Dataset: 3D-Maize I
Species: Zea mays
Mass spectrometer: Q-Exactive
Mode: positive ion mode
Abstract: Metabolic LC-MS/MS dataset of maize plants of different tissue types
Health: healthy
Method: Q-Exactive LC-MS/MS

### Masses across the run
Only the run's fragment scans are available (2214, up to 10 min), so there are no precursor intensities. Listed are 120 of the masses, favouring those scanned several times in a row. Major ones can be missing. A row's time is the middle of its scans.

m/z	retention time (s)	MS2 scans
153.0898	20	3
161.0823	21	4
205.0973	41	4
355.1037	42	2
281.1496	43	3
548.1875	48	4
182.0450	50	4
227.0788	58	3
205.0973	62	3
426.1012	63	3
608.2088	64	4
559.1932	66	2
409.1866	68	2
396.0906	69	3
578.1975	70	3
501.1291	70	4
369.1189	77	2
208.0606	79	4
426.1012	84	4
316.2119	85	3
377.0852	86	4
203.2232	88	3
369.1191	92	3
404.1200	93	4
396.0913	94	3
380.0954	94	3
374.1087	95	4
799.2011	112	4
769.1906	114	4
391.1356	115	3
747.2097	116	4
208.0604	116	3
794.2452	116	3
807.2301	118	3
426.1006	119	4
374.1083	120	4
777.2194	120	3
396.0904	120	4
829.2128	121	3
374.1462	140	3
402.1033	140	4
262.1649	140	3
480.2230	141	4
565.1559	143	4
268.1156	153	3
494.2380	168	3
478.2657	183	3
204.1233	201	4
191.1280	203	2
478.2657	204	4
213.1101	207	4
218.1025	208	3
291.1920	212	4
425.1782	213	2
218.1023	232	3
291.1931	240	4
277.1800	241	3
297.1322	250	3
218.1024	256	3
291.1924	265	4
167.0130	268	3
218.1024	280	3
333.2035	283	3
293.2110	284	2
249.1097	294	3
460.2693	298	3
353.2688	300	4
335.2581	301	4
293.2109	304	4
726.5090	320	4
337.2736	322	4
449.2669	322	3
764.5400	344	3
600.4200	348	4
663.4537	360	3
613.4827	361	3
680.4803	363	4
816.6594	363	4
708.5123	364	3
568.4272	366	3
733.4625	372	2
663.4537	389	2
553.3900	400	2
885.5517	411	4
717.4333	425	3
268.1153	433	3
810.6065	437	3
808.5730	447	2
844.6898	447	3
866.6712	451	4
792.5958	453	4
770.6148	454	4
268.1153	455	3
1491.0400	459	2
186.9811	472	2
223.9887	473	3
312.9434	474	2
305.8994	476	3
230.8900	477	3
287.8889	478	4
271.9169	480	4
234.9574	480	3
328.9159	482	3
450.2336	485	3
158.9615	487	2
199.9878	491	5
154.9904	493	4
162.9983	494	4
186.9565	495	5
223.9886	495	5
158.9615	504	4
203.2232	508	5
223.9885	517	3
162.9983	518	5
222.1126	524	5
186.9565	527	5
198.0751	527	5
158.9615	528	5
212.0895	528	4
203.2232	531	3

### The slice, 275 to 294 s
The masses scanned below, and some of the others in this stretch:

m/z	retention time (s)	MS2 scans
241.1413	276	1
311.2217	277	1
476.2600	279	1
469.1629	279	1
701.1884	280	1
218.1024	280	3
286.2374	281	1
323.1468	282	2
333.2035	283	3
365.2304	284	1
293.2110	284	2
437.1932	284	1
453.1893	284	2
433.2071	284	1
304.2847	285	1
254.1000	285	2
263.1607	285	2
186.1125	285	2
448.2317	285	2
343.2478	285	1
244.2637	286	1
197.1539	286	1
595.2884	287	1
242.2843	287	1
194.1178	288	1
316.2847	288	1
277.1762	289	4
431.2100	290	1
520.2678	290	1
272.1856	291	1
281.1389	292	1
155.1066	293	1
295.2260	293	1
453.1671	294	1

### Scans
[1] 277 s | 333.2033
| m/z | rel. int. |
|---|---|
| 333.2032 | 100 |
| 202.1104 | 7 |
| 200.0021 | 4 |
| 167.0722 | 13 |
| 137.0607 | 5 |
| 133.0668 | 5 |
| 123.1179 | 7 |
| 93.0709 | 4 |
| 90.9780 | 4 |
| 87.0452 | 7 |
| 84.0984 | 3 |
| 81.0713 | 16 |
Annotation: The ion is C18H30NaO4+. This ion alone may not settle the call.

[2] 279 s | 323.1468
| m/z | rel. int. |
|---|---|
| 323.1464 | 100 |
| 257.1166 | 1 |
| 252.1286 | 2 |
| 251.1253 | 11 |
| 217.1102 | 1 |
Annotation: Tentative composition C15H24NaO6+. This scan alone may not settle the call. (p = 0.73).
Peak assignments:
251.1253 C12H20NaO4+ (loss of C3H4O2)
323.1464 precursor

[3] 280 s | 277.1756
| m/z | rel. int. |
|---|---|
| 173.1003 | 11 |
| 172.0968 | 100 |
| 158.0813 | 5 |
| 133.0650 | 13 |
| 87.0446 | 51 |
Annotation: Tentative composition C12H25N2O5+. (p = 0.90).
Peak assignments:
87.0446 C4H7O2+
133.0650 C9H9O+
158.0813 C7H12NO3+
172.0968 C8H14NO3+

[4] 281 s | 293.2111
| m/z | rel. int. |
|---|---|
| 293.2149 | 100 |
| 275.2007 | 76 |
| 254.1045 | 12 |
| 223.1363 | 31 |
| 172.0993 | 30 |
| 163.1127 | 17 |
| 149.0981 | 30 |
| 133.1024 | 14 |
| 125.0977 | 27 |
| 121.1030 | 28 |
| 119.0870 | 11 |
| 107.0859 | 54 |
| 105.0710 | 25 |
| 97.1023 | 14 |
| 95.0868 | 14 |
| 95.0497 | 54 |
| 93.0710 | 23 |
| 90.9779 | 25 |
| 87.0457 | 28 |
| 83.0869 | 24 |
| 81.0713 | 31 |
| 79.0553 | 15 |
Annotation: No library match. Tentative formulas, best first: C18H29O3+, score 0.75. If C18H29O3+: assigned ions: 275.2007 C18H27O2+, 163.1127 C11H15O+, 133.1024 C10H13+, 107.0859 C8H11+, 105.0710 C8H9+, 97.1023 C7H13+, 95.0868 C7H11+, 95.0497 C6H7O+, 93.0710 C7H9+, 79.0553 C6H7+. Losses from the precursor: H2O to 275.2007.

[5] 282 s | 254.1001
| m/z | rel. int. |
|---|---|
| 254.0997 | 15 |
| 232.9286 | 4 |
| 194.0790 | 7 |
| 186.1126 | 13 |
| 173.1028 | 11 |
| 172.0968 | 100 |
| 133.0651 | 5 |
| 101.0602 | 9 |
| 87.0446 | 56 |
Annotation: Tentatively 2-[acetyl(2-acetyloxyethyl)amino]ethyl acetate, CC(=O)OCCN(CCOC(C)=O)C(C)=O (C10H17NO5, [M+Na]+). (p = 0.63). Likely class: Carboxylic acids and derivatives.
Chance of each structure for C10H17NO5 [M+Na]+:
2-[acetyl(2-acetyloxyethyl)amino]ethyl acetate, CC(=O)OCCN(CCOC(C)=O)C(C)=O 0.63
none of these 0.37
Peak assignments:
87.0446 C4H7O2+
101.0602 C5H9O2+
133.0651 C9H9O+
172.0968 C8H14NO3+ (loss of C2H3NaO2)
186.1126 C9H16NO3+ (loss of CHNaO2)
194.0790 C8H13NNaO3+ (loss of C2H4O2)
254.0997 precursor

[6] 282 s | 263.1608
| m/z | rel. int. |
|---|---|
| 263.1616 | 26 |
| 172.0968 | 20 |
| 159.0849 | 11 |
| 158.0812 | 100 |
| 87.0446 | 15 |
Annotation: Tentative composition C11H23N2O5+. This scan alone may not settle the call. (p = 0.78).
Peak assignments:
87.0446 C4H7O2+
158.0812 C7H12NO3+
172.0968 C8H14NO3+ (loss of C3H9NO2)
263.1616 precursor

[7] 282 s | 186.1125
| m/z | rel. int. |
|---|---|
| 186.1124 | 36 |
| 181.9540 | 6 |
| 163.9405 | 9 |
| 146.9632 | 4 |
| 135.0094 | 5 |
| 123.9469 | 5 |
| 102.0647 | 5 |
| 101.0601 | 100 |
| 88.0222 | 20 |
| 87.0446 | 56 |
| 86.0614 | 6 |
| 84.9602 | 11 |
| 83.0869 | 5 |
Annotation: Tentative composition C9H16NO3+. (p = 0.78).
Peak assignments:
87.0446 C4H7O2+ (loss of C5H9NO)
101.0601 C5H9O2+ (loss of C4H7NO)
186.1124 precursor

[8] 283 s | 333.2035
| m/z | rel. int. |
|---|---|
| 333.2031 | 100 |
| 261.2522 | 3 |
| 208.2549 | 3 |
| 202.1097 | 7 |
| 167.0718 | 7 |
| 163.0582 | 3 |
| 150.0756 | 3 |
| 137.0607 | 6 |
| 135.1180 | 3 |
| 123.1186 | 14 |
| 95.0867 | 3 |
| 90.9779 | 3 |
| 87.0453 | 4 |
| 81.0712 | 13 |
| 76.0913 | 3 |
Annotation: Tentative composition C18H30NaO4+. This scan alone may not settle the call.

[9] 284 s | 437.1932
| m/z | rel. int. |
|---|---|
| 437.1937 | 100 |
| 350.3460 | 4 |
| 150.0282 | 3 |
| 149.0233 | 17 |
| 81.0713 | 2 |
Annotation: Tentative composition C24H30NaO6+. (p = 0.76).
Peak assignments:
149.0233 C8H5O3+
437.1937 precursor

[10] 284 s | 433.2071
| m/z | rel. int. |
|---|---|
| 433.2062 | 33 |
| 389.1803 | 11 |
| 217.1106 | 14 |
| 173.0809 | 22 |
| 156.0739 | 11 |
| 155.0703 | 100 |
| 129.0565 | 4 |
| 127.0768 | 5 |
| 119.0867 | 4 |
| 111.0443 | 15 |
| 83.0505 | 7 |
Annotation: Tentatively 1,4,7,14,17,20-hexaoxacyclohexacosane-8,13,21,26-tetrone, O=C1CCCCC(=O)OCCOCCOC(=O)CCCCC(=O)OCCOCCO1 (C20H32O10, [M+H]+). (p = 0.66). Likely class: Carboxylic acids and derivatives.
Chance of each structure for C20H32O10 [M+H]+:
1,4,7,14,17,20-hexaoxacyclohexacosane-8,13,21,26-tetrone, O=C1CCCCC(=O)OCCOCCOC(=O)CCCCC(=O)OCCOCCO1 0.66
none of these 0.34
Peak assignments:
111.0443 C6H7O2+
119.0867 C9H11+
155.0703 C8H11O3+
173.0809 C8H13O4+
389.1803 C18H29O9+ (loss of C2H4O)
433.2062 precursor

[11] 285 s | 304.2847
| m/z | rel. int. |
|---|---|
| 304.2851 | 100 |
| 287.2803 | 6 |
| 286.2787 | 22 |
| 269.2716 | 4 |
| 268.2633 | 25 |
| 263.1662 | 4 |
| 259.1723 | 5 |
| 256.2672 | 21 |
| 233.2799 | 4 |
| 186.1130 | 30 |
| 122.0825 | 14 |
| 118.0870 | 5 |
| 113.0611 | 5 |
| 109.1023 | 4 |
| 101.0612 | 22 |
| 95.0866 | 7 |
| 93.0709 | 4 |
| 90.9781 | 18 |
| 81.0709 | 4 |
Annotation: Tentative composition C17H38NO3+.

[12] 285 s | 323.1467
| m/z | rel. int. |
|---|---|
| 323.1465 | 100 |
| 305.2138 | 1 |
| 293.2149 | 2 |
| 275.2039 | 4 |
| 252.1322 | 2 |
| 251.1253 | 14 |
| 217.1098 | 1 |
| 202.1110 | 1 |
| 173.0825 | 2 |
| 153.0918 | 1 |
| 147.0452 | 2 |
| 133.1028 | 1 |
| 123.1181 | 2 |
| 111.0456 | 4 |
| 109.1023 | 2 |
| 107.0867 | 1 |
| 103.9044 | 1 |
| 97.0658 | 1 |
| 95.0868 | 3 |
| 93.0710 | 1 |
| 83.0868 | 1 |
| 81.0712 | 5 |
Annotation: Tentative composition C15H24NaO6+. (p = 0.54).
Peak assignments:
93.0710 C7H9+
95.0868 C7H11+
97.0658 C6H9O+
107.0867 C8H11+
109.1023 C8H13+
123.1181 C9H15+
147.0452 C9H7O2+
153.0918 C9H13O2+
251.1253 C12H20NaO4+ (loss of C3H4O2)
323.1465 precursor

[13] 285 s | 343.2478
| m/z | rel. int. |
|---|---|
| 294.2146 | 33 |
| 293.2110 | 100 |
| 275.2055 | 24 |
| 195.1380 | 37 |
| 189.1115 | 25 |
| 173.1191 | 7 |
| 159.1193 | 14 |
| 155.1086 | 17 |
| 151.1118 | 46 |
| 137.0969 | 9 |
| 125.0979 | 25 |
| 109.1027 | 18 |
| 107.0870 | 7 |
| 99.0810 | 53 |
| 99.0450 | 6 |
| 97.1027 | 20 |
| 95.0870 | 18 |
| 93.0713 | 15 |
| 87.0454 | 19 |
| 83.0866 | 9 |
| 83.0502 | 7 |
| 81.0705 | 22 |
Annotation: The ion is C19H35O5+. This ion alone may not settle the call. (p = 0.98).
Peak assignments:
81.0705 C6H9+
83.0502 C5H7O+
83.0866 C6H11+
99.0450 C5H7O2+
99.0810 C6H11O+
137.0969 C9H13O+
151.1118 C10H15O+
195.1380 C12H19O2+
293.2110 C18H29O3+

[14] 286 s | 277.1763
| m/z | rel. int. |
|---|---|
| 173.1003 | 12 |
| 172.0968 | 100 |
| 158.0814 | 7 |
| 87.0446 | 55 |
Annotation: Tentative composition C12H25N2O5+. (p = 0.90).
Peak assignments:
87.0446 C4H7O2+
158.0814 C7H12NO3+
172.0968 C8H14NO3+

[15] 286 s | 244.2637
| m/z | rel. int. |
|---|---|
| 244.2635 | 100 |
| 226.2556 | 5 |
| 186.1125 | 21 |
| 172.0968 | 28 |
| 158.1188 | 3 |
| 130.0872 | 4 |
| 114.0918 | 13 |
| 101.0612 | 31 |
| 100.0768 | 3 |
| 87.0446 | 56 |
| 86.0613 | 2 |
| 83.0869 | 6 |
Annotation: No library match. No formula scored well.

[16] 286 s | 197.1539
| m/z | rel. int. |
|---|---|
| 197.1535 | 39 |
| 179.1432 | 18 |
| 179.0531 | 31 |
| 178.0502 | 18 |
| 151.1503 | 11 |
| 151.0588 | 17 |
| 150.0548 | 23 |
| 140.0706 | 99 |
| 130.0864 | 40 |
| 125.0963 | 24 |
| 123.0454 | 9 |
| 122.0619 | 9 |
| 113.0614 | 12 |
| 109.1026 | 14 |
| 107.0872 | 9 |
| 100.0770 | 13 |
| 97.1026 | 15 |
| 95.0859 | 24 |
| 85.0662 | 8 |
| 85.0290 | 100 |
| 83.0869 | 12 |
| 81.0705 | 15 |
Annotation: The ion is C12H21O2+.

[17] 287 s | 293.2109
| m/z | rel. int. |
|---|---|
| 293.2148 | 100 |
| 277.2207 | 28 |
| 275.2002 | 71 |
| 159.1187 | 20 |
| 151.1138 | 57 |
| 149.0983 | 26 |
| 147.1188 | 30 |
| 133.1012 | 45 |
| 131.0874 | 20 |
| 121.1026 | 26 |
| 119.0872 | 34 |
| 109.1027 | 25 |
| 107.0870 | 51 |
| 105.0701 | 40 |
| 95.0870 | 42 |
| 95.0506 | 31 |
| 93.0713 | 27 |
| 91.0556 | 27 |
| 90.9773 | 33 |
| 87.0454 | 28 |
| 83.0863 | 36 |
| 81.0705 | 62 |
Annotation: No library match. No formula scored well. Losses from the precursor: H2O to 275.2002. Low-mass fragments fit 133.1012 C10H13+, 105.0701 C8H9+, 83.0863 C6H11+, 81.0705 C6H9+.

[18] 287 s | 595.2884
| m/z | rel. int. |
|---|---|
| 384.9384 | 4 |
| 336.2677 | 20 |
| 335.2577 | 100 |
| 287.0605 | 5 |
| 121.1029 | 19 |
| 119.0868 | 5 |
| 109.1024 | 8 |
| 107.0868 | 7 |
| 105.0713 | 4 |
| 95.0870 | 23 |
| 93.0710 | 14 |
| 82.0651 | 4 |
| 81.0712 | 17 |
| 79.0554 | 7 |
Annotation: Tentatively the lipid LPI 18:3 (C27H47O12P, [M+H]+). This ion alone may not settle the call. (p = 0.57).
Peak assignments:
79.0554 C6H7+
93.0710 C7H9+
107.0868 C8H11+
109.1024 C8H13+
119.0868 C9H11+
335.2577 C21H35O3+
336.2677 C21H36O3+•

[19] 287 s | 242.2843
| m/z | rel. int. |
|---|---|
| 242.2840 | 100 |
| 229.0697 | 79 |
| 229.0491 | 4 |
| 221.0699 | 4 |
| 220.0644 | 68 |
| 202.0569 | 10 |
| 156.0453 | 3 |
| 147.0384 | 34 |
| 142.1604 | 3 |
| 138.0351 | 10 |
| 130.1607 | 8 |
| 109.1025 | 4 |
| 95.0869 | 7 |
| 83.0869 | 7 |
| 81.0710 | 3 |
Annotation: Tentative composition C16H36N+. This scan alone may not settle the call. Some main peaks are unassigned, so the spectrum may be mixed.

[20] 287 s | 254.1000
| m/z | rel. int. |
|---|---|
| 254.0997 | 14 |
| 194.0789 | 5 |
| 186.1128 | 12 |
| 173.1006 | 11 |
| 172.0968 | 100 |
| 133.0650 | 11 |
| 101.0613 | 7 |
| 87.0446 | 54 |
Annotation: Tentatively 2-[acetyl(2-acetyloxyethyl)amino]ethyl acetate, CC(=O)OCCN(CCOC(C)=O)C(C)=O (C10H17NO5, [M+Na]+). (p = 0.63). Likely class: Carboxylic acids and derivatives.
Chance of each structure for C10H17NO5 [M+Na]+:
2-[acetyl(2-acetyloxyethyl)amino]ethyl acetate, CC(=O)OCCN(CCOC(C)=O)C(C)=O 0.63
none of these 0.37
Peak assignments:
87.0446 C4H7O2+
133.0650 C9H9O+
172.0968 C8H14NO3+ (loss of C2H3NaO2)
186.1128 C9H16NO3+ (loss of CHNaO2)
194.0789 C8H13NNaO3+ (loss of C2H4O2)
254.0997 precursor

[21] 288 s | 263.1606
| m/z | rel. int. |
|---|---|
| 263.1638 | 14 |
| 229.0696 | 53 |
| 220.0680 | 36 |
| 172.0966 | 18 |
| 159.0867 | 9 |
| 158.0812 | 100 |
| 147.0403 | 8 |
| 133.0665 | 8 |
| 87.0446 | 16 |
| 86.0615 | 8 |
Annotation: Tentative composition C11H23N2O5+. This scan alone may not settle the call. (p = 0.77).
Peak assignments:
87.0446 C4H7O2+
147.0403 C4H7N2O4+
158.0812 C7H12NO3+
172.0966 C8H14NO3+ (loss of C3H9NO2)
263.1638 precursor

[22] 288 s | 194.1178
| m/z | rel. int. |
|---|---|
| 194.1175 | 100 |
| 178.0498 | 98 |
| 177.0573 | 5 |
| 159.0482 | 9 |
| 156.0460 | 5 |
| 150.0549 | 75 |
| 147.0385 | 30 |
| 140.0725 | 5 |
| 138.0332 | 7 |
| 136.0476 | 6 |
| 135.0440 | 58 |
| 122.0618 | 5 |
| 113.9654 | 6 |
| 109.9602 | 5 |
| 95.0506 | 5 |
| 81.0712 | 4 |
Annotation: Tentative composition C11H16NO2+. (p = 0.81).
Peak assignments:
135.0440 C8H7O2+ (loss of C3H9N)
150.0549 C8H8NO2+ (loss of C3H8)
194.1175 precursor

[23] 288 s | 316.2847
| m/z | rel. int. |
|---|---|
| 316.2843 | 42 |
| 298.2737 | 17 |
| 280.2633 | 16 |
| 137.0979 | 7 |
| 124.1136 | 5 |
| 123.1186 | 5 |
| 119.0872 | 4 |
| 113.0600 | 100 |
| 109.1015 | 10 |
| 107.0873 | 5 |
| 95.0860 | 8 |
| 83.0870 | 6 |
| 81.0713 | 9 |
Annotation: The ion is C18H38NO3+. This scan alone may not settle the call. (p = 0.98).
Peak assignments:
95.0860 C7H11+
109.1015 C8H13+
113.0600 C6H9O2+
280.2633 C18H34NO+ (loss of 2 H2O)
298.2737 C18H36NO2+ (loss of H2O)
316.2843 precursor

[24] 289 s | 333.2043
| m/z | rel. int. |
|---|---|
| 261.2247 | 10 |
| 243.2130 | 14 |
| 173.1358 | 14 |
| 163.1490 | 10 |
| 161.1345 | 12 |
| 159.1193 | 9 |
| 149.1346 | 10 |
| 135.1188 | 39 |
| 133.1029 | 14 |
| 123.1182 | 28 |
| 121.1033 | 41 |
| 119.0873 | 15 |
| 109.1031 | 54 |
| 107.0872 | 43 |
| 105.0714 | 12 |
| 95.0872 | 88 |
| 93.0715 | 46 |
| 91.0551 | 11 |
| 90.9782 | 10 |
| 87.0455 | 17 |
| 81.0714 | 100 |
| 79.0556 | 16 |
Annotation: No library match. No formula scored well. Low-mass fragments fit 163.1490 C12H19+, 91.0551 C7H7+.

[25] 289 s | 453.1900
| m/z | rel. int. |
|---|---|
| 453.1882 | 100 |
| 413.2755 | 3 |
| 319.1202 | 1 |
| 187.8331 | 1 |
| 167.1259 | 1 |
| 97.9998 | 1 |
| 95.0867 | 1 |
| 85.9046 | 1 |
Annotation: Tentative composition C24H30NaO7+. This scan alone may not settle the call.

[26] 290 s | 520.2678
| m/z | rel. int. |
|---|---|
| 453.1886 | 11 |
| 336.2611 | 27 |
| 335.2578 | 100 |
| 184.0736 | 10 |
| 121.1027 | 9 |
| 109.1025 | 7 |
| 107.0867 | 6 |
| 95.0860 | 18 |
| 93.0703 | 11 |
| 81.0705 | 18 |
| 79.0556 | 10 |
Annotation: Ion C24H43NO9P+, likely [M+H]+ of C24H42NO9P; structure open. (p = 0.97). Likely class: Glycerophospholipids.
Peak assignments:
81.0705 C6H9+
93.0703 C7H9+
95.0860 C7H11+
107.0867 C8H11+
184.0736 C5H15NO4P+
335.2578 C21H35O3+

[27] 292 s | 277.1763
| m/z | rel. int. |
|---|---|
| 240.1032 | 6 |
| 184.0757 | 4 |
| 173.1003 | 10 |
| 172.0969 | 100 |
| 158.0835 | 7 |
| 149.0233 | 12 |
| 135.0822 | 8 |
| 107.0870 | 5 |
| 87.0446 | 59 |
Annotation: Tentative composition C12H25N2O5+. (p = 0.90).
Peak assignments:
87.0446 C4H7O2+
149.0233 C8H5O3+
172.0969 C8H14NO3+

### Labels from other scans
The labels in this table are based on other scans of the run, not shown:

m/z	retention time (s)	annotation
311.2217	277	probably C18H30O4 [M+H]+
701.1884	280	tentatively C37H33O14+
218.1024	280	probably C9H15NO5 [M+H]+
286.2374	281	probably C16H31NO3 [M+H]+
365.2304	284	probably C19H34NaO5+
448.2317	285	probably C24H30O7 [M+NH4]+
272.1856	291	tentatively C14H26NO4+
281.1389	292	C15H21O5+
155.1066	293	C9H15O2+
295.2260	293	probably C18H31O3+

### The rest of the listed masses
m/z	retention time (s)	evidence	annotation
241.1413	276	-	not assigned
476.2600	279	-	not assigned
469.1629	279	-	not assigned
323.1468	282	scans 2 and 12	tentatively C15H24NaO6+
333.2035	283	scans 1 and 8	probably C18H30NaO4+
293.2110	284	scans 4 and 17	not assigned
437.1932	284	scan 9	tentatively C24H30NaO6+
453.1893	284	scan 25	tentatively C24H30NaO7+
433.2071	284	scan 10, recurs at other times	tentatively 1,4,7,14,17,20-hexaoxacyclohexacosane-8,13,21,26-tetrone, C20H32O10 [M+H]+, usually a lab contaminant (perhaps background, or a peak's tail)
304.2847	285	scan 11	tentatively C17H38NO3+
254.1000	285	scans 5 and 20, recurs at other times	tentatively 2-[acetyl(2-acetyloxyethyl)amino]ethyl acetate, C10H17NO5 [M+Na]+, usually a lab contaminant (perhaps background, or a peak's tail)
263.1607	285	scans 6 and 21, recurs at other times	tentatively C11H23N2O5+ (perhaps background, or a peak's tail)
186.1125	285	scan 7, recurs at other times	tentatively C9H16NO3+ (perhaps background, or a peak's tail)
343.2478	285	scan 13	probably C19H35O5+
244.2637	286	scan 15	not assigned
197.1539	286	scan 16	probably C12H21O2+
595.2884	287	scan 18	tentatively LPI 18:3, C27H47O12P [M+H]+
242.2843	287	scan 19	tentatively C16H36N+ (the spectrum may be mixed)
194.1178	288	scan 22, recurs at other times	tentatively C11H16NO2+ (perhaps background, or a peak's tail)
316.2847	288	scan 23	probably C18H38NO3+
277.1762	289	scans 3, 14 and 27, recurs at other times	tentatively C12H25N2O5+ (perhaps background, or a peak's tail)
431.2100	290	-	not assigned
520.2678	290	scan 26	probably C24H42NO9P [M+H]+
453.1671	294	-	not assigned